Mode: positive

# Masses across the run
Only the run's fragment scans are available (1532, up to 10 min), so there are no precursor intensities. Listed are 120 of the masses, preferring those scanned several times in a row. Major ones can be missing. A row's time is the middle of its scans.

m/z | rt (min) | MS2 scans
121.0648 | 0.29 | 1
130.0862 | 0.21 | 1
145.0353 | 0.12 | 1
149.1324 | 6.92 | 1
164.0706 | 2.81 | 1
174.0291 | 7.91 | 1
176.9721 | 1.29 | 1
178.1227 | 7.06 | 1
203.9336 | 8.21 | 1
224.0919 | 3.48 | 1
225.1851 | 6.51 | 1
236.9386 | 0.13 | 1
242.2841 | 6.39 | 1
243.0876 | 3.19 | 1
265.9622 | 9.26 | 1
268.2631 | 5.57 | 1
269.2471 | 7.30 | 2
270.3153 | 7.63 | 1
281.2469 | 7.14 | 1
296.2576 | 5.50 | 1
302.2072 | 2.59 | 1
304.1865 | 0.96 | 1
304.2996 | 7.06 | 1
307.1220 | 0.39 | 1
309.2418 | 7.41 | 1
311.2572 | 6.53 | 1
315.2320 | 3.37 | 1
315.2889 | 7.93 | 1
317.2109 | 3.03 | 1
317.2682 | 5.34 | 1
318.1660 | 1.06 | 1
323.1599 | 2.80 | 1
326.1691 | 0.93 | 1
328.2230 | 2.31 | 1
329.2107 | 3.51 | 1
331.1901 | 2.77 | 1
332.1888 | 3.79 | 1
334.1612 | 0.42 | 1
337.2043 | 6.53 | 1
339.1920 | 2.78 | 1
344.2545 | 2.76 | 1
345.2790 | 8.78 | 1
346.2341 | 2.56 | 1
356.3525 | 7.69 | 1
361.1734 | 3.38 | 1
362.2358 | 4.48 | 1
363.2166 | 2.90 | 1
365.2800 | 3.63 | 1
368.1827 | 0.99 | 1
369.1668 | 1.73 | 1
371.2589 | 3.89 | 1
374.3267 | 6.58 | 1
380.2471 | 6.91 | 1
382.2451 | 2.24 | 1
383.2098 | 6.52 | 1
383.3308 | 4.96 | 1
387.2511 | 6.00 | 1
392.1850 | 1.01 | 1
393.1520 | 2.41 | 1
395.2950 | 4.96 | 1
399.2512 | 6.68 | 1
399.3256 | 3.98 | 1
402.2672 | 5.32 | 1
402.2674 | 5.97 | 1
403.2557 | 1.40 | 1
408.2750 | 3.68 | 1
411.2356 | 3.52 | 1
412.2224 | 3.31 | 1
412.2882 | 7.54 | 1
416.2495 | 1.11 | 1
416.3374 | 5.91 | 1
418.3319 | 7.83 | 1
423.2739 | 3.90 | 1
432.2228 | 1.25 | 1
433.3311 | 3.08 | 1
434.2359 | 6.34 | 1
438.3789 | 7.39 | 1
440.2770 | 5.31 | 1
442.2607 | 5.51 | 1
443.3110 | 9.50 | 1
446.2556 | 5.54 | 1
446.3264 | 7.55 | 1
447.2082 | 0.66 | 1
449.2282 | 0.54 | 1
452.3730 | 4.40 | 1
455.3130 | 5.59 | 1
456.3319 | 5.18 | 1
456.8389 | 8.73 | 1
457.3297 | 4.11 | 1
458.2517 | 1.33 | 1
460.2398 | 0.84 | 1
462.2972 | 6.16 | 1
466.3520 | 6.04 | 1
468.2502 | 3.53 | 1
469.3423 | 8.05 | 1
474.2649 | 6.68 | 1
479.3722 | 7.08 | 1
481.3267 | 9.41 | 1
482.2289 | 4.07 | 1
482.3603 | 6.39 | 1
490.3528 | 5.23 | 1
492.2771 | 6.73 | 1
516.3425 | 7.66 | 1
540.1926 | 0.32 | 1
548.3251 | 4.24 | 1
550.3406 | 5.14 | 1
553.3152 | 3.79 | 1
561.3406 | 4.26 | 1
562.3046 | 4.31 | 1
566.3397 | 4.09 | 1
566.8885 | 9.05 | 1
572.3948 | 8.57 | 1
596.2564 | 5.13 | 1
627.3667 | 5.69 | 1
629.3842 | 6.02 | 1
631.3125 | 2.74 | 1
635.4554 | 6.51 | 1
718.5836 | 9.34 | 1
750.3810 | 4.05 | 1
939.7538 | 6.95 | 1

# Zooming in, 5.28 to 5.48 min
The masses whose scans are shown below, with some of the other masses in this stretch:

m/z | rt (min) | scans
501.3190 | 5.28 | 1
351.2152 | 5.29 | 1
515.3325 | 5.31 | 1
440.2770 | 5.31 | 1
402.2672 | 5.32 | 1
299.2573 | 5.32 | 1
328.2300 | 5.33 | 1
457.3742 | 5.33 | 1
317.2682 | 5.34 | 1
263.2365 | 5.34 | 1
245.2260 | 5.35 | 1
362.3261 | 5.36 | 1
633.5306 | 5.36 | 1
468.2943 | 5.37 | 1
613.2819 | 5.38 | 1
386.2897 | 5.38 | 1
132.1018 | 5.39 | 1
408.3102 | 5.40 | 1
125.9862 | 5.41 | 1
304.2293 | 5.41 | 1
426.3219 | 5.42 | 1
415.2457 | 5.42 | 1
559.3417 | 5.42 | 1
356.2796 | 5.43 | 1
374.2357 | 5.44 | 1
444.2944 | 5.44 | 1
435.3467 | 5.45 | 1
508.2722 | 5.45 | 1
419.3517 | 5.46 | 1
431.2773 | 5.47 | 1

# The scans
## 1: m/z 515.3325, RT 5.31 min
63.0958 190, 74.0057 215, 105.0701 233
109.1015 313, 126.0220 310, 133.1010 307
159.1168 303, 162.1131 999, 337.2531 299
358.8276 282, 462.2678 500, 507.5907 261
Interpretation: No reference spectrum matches. No confident formula. Low-mass fragments fit 162.1131 C7H16NO3+, 159.1168 C12H15+, 133.1010 C10H13+, 109.1015 C8H13+, 105.0701 C8H9+.

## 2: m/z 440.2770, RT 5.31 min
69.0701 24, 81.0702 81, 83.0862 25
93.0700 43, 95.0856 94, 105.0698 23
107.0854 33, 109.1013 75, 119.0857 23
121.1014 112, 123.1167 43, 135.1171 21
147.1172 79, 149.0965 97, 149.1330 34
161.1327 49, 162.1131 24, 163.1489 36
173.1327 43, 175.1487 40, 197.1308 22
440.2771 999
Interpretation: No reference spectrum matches. Formula candidates: C20H43NO7P+, score 0.71; C27H38NO4+, score 0.09. The first would be C20H42NO7P as [M+H]+. Assuming C20H43NO7P+: assigned product ions: 197.1308 C8H22O3P+, 175.1487 C13H19+, 173.1327 C13H17+, 163.1489 C12H19+, 162.1131 C7H16NO3+, 161.1327 C12H17+, 149.1330 C11H17+, 149.0965 C10H13O+, 147.1172 C11H15+, 135.1171 C10H15+, 123.1167 C9H15+, 121.1014 C9H13+, 119.0857 C9H11+, 109.1013 C8H13+, 107.0854 C8H11+, 105.0698 C8H9+, 95.0856 C7H11+, 93.0700 C7H9+, 83.0862 C6H11+, 81.0702 C6H9+, 69.0701 C5H9+.

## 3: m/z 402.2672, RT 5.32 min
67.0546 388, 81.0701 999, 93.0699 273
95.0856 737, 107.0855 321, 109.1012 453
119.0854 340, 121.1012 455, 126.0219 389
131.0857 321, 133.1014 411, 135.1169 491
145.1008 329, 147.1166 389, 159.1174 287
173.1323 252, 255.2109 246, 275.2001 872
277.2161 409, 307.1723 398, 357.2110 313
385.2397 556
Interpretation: Best ion formula, uncertain: C21H40NO4S+.
Annotated peaks: 385.2397 C21H37O4S+ (NH3 lost); 357.2110 C19H33O4S+ (C2H7N lost); 307.1723 C18H27O2S+; 277.2161 C18H29O2+; 275.2001 C18H27O2+; 255.2109 C19H27+; 173.1323 C13H17+; 159.1174 C12H15+; 147.1166 C11H15+; 145.1008 C11H13+; 135.1169 C10H15+; 133.1014 C10H13+; 131.0857 C10H11+; 121.1012 C9H13+; 119.0854 C9H11+; 109.1012 C8H13+; 107.0855 C8H11+; 95.0856 C7H11+; 93.0699 C7H9+; 81.0701 C6H9+; 67.0546 C5H7+

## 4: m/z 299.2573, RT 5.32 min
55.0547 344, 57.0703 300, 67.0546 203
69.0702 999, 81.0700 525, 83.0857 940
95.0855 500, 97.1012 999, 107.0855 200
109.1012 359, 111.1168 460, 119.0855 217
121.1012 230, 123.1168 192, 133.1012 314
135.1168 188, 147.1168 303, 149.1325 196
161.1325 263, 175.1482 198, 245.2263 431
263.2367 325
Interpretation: Composition C18H35O3+; not identified further.
Annotated peaks: 263.2367 C18H31O+ (2 H2O lost); 245.2263 C18H29+ (3 H2O lost); 161.1325 C12H17+; 149.1325 C11H17+; 147.1168 C11H15+; 135.1168 C10H15+; 133.1012 C10H13+; 123.1168 C9H15+; 121.1012 C9H13+; 119.0855 C9H11+; 111.1168 C8H15+; 109.1012 C8H13+; 107.0855 C8H11+; 97.1012 C7H13+; 95.0855 C7H11+; 83.0857 C6H11+; 81.0700 C6H9+; 69.0702 C5H9+; 67.0546 C5H7+; 57.0703 C4H9+; 55.0547 C4H7+

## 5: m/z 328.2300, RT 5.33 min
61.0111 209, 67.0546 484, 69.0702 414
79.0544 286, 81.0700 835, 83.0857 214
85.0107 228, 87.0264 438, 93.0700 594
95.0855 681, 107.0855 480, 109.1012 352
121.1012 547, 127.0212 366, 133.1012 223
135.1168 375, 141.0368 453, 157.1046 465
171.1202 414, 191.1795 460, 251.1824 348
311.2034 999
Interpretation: Composition C18H34NO2S+; not identified further.
Annotated peaks: 311.2034 C18H31O2S+ (NH3 lost); 251.1824 C16H27S+ (C2H7NO2 lost); 191.1795 C14H23+; 171.1202 C10H19S+; 157.1046 C9H17S+; 141.0368 C7H9OS+; 135.1168 C10H15+; 133.1012 C10H13+; 127.0212 C6H7OS+; 121.1012 C9H13+; 109.1012 C8H13+; 107.0855 C8H11+; 95.0855 C7H11+; 93.0700 C7H9+; 87.0264 C4H7S+; 85.0107 C4H5S+; 83.0857 C6H11+; 81.0700 C6H9+; 79.0544 C6H7+; 69.0702 C5H9+; 67.0546 C5H7+; 61.0111 C2H5S+

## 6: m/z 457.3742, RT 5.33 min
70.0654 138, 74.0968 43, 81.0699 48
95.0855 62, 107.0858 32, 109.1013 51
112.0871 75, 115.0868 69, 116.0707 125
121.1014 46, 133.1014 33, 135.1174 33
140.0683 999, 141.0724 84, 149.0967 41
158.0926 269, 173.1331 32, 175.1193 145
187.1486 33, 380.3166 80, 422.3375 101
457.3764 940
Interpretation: Best ion formula, uncertain: C24H49N4O4+.

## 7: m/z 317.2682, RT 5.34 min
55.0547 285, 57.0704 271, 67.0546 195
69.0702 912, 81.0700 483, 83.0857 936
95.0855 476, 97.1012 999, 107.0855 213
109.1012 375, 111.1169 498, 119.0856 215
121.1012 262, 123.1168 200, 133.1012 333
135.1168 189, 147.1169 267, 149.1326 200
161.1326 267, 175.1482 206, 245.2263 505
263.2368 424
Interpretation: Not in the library, but it fragments like FA 18:1;O2 offset by +2.0157 = +H2. (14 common, 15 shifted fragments) Ion C18H37O4+, neutral C18H36O4. The formula is firmer than the structure.
Annotated peaks: 263.2368 C18H31O+ (3 H2O lost); 161.1326 C12H17+; 149.1326 C11H17+; 147.1169 C11H15+; 135.1168 C10H15+; 133.1012 C10H13+; 123.1168 C9H15+; 121.1012 C9H13+; 119.0856 C9H11+; 111.1169 C8H15+; 109.1012 C8H13+; 107.0855 C8H11+; 97.1012 C7H13+; 95.0855 C7H11+; 83.0857 C6H11+; 81.0700 C6H9+; 69.0702 C5H9+; 67.0546 C5H7+; 57.0704 C4H9+; 55.0547 C4H7+

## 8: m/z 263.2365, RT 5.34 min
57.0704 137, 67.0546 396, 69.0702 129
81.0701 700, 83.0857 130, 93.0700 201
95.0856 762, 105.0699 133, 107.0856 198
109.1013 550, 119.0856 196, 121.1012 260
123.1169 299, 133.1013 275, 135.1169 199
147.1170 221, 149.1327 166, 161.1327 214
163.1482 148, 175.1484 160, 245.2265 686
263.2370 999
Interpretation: Composition C18H31O+; not identified further. Class: Fatty Acyls.
Annotated peaks: 263.2370 C18H31O+ (precursor); 245.2265 C18H29+ (H2O lost); 175.1484 C13H19+ (C5H12O lost); 163.1482 C12H19+; 161.1327 C12H17+; 149.1327 C11H17+; 147.1170 C11H15+; 135.1169 C10H15+; 133.1013 C10H13+; 123.1169 C9H15+; 121.1012 C9H13+; 119.0856 C9H11+; 109.1013 C8H13+; 107.0856 C8H11+; 105.0699 C8H9+; 95.0856 C7H11+; 93.0700 C7H9+; 83.0857 C6H11+; 81.0701 C6H9+; 69.0702 C5H9+; 67.0546 C5H7+; 57.0704 C4H9+

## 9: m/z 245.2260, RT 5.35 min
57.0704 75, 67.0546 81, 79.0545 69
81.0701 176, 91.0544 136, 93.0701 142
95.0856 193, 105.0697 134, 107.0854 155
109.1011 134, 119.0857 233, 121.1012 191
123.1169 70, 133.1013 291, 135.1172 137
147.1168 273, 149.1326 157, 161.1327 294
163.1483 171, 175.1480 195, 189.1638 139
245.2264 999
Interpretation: Composition C18H29+; not identified further.
Annotated peaks: 245.2264 C18H29+ (precursor); 189.1638 C14H21+ (C4H8 lost); 175.1480 C13H19+ (C5H10 lost); 163.1483 C12H19+ (C6H10 lost); 161.1327 C12H17+ (C6H12 lost); 149.1326 C11H17+ (C7H12 lost); 147.1168 C11H15+ (C7H14 lost); 135.1172 C10H15+; 133.1013 C10H13+; 123.1169 C9H15+; 121.1012 C9H13+; 119.0857 C9H11+; 109.1011 C8H13+; 107.0854 C8H11+; 105.0697 C8H9+; 95.0856 C7H11+; 93.0701 C7H9+; 91.0544 C7H7+; 81.0701 C6H9+; 79.0545 C6H7+; 67.0546 C5H7+; 57.0704 C4H9+

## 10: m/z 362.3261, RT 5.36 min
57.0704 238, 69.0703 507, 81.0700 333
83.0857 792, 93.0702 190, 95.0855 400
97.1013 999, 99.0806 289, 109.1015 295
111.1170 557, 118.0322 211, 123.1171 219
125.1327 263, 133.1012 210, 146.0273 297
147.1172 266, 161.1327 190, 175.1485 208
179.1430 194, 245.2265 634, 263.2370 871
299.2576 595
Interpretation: Ion C20H44NO4+, likely [M+NH4]+ of C20H40O4; structure open. Class: Fatty Acyls.
Annotated peaks: 299.2576 C18H35O3+; 263.2370 C18H31O+; 245.2265 C18H29+; 179.1430 C12H19O+; 175.1485 C13H19+; 161.1327 C12H17+; 147.1172 C11H15+; 133.1012 C10H13+; 125.1327 C9H17+; 123.1171 C9H15+; 111.1170 C8H15+; 109.1015 C8H13+; 99.0806 C6H11O+; 97.1013 C7H13+; 95.0855 C7H11+; 93.0702 C7H9+; 83.0857 C6H11+; 81.0700 C6H9+; 69.0703 C5H9+; 57.0704 C4H9+

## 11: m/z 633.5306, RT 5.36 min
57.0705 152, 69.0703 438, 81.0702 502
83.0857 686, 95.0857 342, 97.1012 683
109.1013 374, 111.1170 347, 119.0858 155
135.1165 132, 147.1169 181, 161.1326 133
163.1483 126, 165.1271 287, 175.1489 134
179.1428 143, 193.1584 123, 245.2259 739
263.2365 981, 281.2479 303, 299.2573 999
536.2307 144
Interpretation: Composition C36H73O8+; not identified further. Class: Fatty Acyls.
Annotated peaks: 299.2573 C18H35O3+; 281.2479 C18H33O2+; 263.2365 C18H31O+; 245.2259 C18H29+; 193.1584 C13H21O+; 179.1428 C12H19O+; 175.1489 C13H19+; 165.1271 C11H17O+; 163.1483 C12H19+; 161.1326 C12H17+; 147.1169 C11H15+; 135.1165 C10H15+; 119.0858 C9H11+; 111.1170 C8H15+; 109.1013 C8H13+; 97.1012 C7H13+; 95.0857 C7H11+; 83.0857 C6H11+; 81.0702 C6H9+; 69.0703 C5H9+; 57.0705 C4H9+

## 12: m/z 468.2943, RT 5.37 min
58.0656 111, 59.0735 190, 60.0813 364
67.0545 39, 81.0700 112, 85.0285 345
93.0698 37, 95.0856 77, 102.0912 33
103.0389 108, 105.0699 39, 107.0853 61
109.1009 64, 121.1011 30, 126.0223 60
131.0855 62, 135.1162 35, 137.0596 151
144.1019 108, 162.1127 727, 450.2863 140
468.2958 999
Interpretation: Best ion formula, uncertain: C25H42NO7+.
Annotated peaks: 468.2958 C25H42NO7+ (precursor); 450.2863 C25H40NO6+ (H2O lost); 162.1127 C7H16NO3+; 144.1019 C7H14NO2+; 137.0596 C8H9O2+; 135.1162 C10H15+; 131.0855 C10H11+; 121.1011 C9H13+; 109.1009 C8H13+; 107.0853 C8H11+; 105.0699 C8H9+; 103.0389 C4H7O3+; 102.0912 C5H12NO+; 95.0856 C7H11+; 93.0698 C7H9+; 85.0285 C4H5O2+; 81.0700 C6H9+; 67.0545 C5H7+; 60.0813 C3H10N+; 58.0656 C3H8N+

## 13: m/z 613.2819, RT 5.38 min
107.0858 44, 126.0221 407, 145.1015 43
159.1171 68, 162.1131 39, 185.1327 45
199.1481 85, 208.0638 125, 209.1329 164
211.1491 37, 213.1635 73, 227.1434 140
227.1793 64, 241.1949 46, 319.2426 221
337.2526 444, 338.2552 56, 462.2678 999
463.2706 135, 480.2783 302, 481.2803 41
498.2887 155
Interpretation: Tentatively 3-Sulfocholyltaurine, CC(CCC(=O)NCCS(=O)(=O)O)C1CCC2C3C(O)CC4CC(OS(=O)(=O)O)CCC4(C)C3CC(O)C12C or a related isomer (C26H45NO10S2, [M+NH4]+). Class: Steroids and steroid derivatives.
Annotated peaks: 480.2783 C22H42NO10+; 462.2678 C22H40NO9+; 241.1949 C18H25+; 227.1793 C17H23+; 227.1434 C16H19O+; 213.1635 C16H21+; 208.0638 C7H14NO4S+; 199.1481 C15H19+; 185.1327 C14H17+; 159.1171 C12H15+; 145.1015 C11H13+; 126.0221 C2H8NO3S+; 107.0858 C8H11+
Ranked candidates for C26H45NO10S2 [M+NH4]+: 0.28 3-Sulfocholyltaurine, CC(CCC(=O)NCCS(=O)(=O)O)C1CCC2C3C(O)CC4CC(OS(=O)(=O)O)CCC4(C)C3CC(O)C12C; 0.14 CC(CCC(=O)NCCS(=O)(=O)O)C1CCC2C3C(OS(=O)(=O)O)CC4CC(O)CCC4(C)C3CC(O)C12C; 0.03 CC(CCC(=O)NCCS(=O)(=O)O)C1CCC2C3C(O)CC4CC(O)CCC4(C)C3CC(OS(=O)(=O)O)C12C (in silico); 0.55 not listed

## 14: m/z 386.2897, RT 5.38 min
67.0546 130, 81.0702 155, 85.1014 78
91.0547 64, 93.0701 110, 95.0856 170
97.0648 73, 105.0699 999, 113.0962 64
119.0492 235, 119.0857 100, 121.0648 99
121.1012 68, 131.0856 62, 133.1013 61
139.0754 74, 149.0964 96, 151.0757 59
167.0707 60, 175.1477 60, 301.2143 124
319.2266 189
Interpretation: Ion C21H40NO5+, likely [M+NH4]+ of C21H36O5; structure open.
Annotated peaks: 319.2266 C20H31O3+; 175.1477 C13H19+; 167.0707 C9H11O3+; 151.0757 C9H11O2+; 149.0964 C10H13O+; 139.0754 C8H11O2+; 133.1013 C10H13+; 131.0856 C10H11+; 121.1012 C9H13+; 121.0648 C8H9O+; 119.0857 C9H11+; 119.0492 C8H7O+; 113.0962 C7H13O+; 105.0699 C8H9+; 97.0648 C6H9O+; 95.0856 C7H11+; 93.0701 C7H9+; 91.0547 C7H7+; 85.1014 C6H13+; 81.0702 C6H9+; 67.0546 C5H7+
Ranked candidates for C21H36O5 [M+NH4]+: 0.10 Carboprost, CCCCCC(C)(O)C=CC1C(O)CC(O)C1CC=CCCCC(=O)O; 0.90 not listed

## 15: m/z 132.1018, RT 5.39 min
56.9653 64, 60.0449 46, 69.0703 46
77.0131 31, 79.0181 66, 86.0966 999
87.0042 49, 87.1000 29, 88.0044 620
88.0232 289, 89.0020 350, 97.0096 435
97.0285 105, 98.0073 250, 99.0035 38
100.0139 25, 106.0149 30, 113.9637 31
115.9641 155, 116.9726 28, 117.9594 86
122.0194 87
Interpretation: Tentatively Leucine, CC(C)CC(N)C(=O)O or a related isomer (C6H13NO2, [M+H]+). Some main peaks are unassigned, so the spectrum may be mixed.

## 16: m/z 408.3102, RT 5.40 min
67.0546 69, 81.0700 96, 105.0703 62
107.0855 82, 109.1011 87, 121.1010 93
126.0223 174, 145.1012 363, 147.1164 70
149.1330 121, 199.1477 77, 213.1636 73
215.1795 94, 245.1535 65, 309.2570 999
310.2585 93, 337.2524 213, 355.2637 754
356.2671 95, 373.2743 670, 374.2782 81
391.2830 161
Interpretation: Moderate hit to 12-Ketolithocholic acid, OC(=O)CCC(C)C1CCC2C3CCC4CC(O)CCC4(C)C3CC(=O)C12C; C24H38O4 as [M+NH4]+. The formula is firmer than the structure. Belongs to Lipids and lipid-like molecules > Steroids and steroid derivatives.
Annotated peaks: 391.2830 C24H39O4+ (NH3 lost); 373.2743 C24H37O3+ (H2O + NH3 lost); 355.2637 C24H35O2+ (2 H2O + NH3 lost); 337.2524 C24H33O+; 309.2570 C23H33+; 215.1795 C16H23+; 213.1636 C16H21+; 199.1477 C15H19+; 149.1330 C11H17+; 147.1164 C11H15+; 145.1012 C11H13+; 121.1010 C9H13+; 109.1011 C8H13+; 107.0855 C8H11+; 105.0703 C8H9+; 81.0700 C6H9+; 67.0546 C5H7+

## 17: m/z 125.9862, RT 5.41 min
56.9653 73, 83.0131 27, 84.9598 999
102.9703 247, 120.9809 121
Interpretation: Likely calcium adduct ion: CaC3H4NO2+.

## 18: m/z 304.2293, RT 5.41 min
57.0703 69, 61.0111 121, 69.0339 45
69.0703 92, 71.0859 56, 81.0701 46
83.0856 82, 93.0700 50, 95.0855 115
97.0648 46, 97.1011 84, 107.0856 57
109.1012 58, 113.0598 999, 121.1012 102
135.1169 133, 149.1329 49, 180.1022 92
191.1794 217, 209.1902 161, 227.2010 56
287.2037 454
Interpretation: Composition C16H34NO2S+; not identified further.
Annotated peaks: 287.2037 C16H31O2S+ (NH3 lost); 227.2010 C14H27O2+ (C2H7NS lost); 209.1902 C14H25O+; 191.1794 C14H23+; 149.1329 C11H17+; 135.1169 C10H15+; 121.1012 C9H13+; 113.0598 C6H9O2+; 109.1012 C8H13+; 107.0856 C8H11+; 97.1011 C7H13+; 97.0648 C6H9O+; 95.0855 C7H11+; 93.0700 C7H9+; 83.0856 C6H11+; 81.0701 C6H9+; 71.0859 C5H11+; 69.0703 C5H9+; 69.0339 C4H5O+; 61.0111 C2H5S+; 57.0703 C4H9+

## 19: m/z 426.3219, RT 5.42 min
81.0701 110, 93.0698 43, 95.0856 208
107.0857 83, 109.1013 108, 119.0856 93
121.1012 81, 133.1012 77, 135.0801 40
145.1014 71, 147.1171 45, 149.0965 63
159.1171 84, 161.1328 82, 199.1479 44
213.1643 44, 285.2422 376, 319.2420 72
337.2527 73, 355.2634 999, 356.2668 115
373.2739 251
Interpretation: C24H40O5, [M+NH4]+: cholic acid or an isomer (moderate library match). CC(CCC(=O)O)C1CCC2C3C(O)CC4CC(O)CCC4(C)C3CC(O)C12C. Belongs to Lipids and lipid-like molecules / Steroids and steroid derivatives.
Annotated peaks: 373.2739 C24H37O3+ (2 H2O + NH3 lost); 355.2634 C24H35O2+; 337.2527 C24H33O+; 213.1643 C16H21+; 199.1479 C15H19+; 161.1328 C12H17+; 159.1171 C12H15+; 147.1171 C11H15+; 145.1014 C11H13+; 133.1012 C10H13+; 121.1012 C9H13+; 119.0856 C9H11+; 109.1013 C8H13+; 107.0857 C8H11+; 95.0856 C7H11+; 93.0698 C7H9+; 81.0701 C6H9+

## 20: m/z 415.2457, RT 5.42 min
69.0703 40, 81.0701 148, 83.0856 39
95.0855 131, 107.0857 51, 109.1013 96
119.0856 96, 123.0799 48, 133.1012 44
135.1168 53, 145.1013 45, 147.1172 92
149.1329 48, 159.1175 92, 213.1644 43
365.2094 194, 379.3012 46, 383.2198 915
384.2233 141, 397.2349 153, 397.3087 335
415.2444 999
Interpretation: Ion C23H36NaO5+, likely [M+Na]+ of C23H36O5; structure open.
Annotated peaks: 415.2444 C23H36NaO5+ (precursor); 397.2349 C23H34NaO4+ (H2O lost); 383.2198 C22H32NaO4+ (CH4O lost); 213.1644 C16H21+; 159.1175 C12H15+; 149.1329 C11H17+; 147.1172 C11H15+; 145.1013 C11H13+; 135.1168 C10H15+; 133.1012 C10H13+; 123.0799 C8H11O+; 119.0856 C9H11+; 109.1013 C8H13+; 107.0857 C8H11+; 95.0855 C7H11+; 83.0856 C6H11+; 81.0701 C6H9+; 69.0703 C5H9+

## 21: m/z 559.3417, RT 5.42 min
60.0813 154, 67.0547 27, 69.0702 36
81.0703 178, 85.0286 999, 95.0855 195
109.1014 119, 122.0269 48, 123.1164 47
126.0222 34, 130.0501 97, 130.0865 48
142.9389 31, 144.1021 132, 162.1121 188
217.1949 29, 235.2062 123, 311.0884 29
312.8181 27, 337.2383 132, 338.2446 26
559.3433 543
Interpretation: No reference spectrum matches. Formula candidates: C28H51N2O7S+, score 0.09. Low-mass fragments fit 144.1021 C7H14NO2+, 130.0501 C5H8NO3+, 109.1014 C8H13+, 95.0855 C7H11+, 85.0286 C4H5O2+, 81.0703 C6H9+, 60.0813 C3H10N+. Possible markers: 85.0286 (the acylcarnitine marker).

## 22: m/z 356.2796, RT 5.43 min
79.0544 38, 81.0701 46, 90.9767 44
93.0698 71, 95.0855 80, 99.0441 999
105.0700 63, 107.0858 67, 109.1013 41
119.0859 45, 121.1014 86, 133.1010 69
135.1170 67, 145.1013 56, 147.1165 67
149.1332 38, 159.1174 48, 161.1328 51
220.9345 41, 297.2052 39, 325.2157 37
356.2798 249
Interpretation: Composition C20H38NO4+; not identified further.
Annotated peaks: 356.2798 C20H38NO4+ (precursor); 161.1328 C12H17+; 159.1174 C12H15+; 147.1165 C11H15+; 145.1013 C11H13+; 135.1170 C10H15+; 133.1010 C10H13+; 121.1014 C9H13+; 119.0859 C9H11+; 109.1013 C8H13+; 107.0858 C8H11+; 105.0700 C8H9+; 99.0441 C5H7O2+; 95.0855 C7H11+; 93.0698 C7H9+; 81.0701 C6H9+

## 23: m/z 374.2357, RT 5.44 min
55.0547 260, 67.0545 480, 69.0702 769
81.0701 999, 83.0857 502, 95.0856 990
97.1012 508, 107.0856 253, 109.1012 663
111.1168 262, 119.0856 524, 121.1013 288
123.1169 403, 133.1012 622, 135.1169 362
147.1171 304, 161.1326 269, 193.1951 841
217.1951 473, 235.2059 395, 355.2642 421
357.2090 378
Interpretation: Ion C19H36NO4S+, likely [M+H]+ of C19H35NO4S; structure open.
Annotated peaks: 357.2090 C19H33O4S+ (NH3 lost); 235.2059 C16H27O+; 217.1951 C16H25+; 193.1951 C14H25+; 161.1326 C12H17+; 147.1171 C11H15+; 135.1169 C10H15+; 133.1012 C10H13+; 123.1169 C9H15+; 121.1013 C9H13+; 119.0856 C9H11+; 111.1168 C8H15+; 109.1012 C8H13+; 107.0856 C8H11+; 97.1012 C7H13+; 95.0856 C7H11+; 83.0857 C6H11+; 81.0701 C6H9+; 69.0702 C5H9+; 67.0545 C5H7+; 55.0547 C4H7+
Ranked candidates for C19H35NO4S [M+H]+: 0.10 CCCCCCC=CCCCCCC(CC(=O)O)SCC(N)C(=O)O (in silico); 0.90 not listed

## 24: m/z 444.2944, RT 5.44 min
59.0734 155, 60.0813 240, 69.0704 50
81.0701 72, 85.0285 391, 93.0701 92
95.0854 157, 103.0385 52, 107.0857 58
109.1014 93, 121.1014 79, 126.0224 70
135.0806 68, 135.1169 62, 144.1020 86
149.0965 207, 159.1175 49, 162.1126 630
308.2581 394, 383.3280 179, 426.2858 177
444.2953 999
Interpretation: Ion C23H42NO7+, likely [M+H]+ of C23H41NO7; structure open. Class: Fatty Acyls.
Annotated peaks: 444.2953 C23H42NO7+ (precursor); 426.2858 C23H40NO6+ (H2O lost); 308.2581 C19H34NO2+; 162.1126 C7H16NO3+; 159.1175 C12H15+; 149.0965 C10H13O+; 144.1020 C7H14NO2+; 135.1169 C10H15+; 135.0806 C9H11O+; 121.1014 C9H13+; 109.1014 C8H13+; 107.0857 C8H11+; 103.0385 C4H7O3+; 95.0854 C7H11+; 93.0701 C7H9+; 85.0285 C4H5O2+; 81.0701 C6H9+; 69.0704 C5H9+; 60.0813 C3H10N+

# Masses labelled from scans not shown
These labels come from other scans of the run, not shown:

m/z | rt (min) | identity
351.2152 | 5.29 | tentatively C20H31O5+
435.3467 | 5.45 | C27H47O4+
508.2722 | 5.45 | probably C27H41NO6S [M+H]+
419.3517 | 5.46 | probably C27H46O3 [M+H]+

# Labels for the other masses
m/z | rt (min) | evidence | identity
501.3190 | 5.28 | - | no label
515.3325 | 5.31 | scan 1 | no label
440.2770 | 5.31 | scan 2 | no label
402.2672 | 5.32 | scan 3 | tentatively C21H40NO4S+
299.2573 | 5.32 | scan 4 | C18H35O3+
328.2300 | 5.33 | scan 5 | C18H34NO2S+
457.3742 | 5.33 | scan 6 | tentatively C24H49N4O4+
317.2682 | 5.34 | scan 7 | C18H37O4+
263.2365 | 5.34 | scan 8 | C18H31O+
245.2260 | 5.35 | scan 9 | C18H29+
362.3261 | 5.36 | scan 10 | probably C20H40O4 [M+NH4]+
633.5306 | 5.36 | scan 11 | C36H73O8+
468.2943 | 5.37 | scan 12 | tentatively C25H42NO7+
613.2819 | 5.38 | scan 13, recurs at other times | tentatively 3-Sulfocholyltaurine or an isomer, C26H45NO10S2 [M+NH4]+ (perhaps background, or a peak's tail)
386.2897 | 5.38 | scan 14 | probably C21H36O5 [M+NH4]+
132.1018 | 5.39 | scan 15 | tentatively Leucine or an isomer, C6H13NO2 [M+H]+ (the spectrum may be mixed)
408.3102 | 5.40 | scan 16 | tentatively 12-Ketolithocholic acid or an isomer, C24H38O4 [M+NH4]+
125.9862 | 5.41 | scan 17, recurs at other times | probably a calcium adduct ion (perhaps background, or a peak's tail)
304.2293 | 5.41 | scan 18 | C16H34NO2S+
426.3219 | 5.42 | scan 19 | tentatively cholic acid or an isomer, C24H40O5 [M+NH4]+
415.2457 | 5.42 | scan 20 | probably C23H36O5 [M+Na]+
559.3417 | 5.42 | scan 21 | no label
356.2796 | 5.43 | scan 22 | C20H38NO4+
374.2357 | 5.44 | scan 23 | probably C19H35NO4S [M+H]+
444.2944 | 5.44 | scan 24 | probably C23H41NO7 [M+H]+
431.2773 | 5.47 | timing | probably [M+Na]+ of the molecule that gives 426.3219 (tentatively cholic acid or an isomer)

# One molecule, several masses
- At 5.42 min, 2 masses probably come from one molecule, tentatively cholic acid or an isomer (C24H40O5): 426.3219 [M+NH4]+ and 431.2773 [M+Na]+.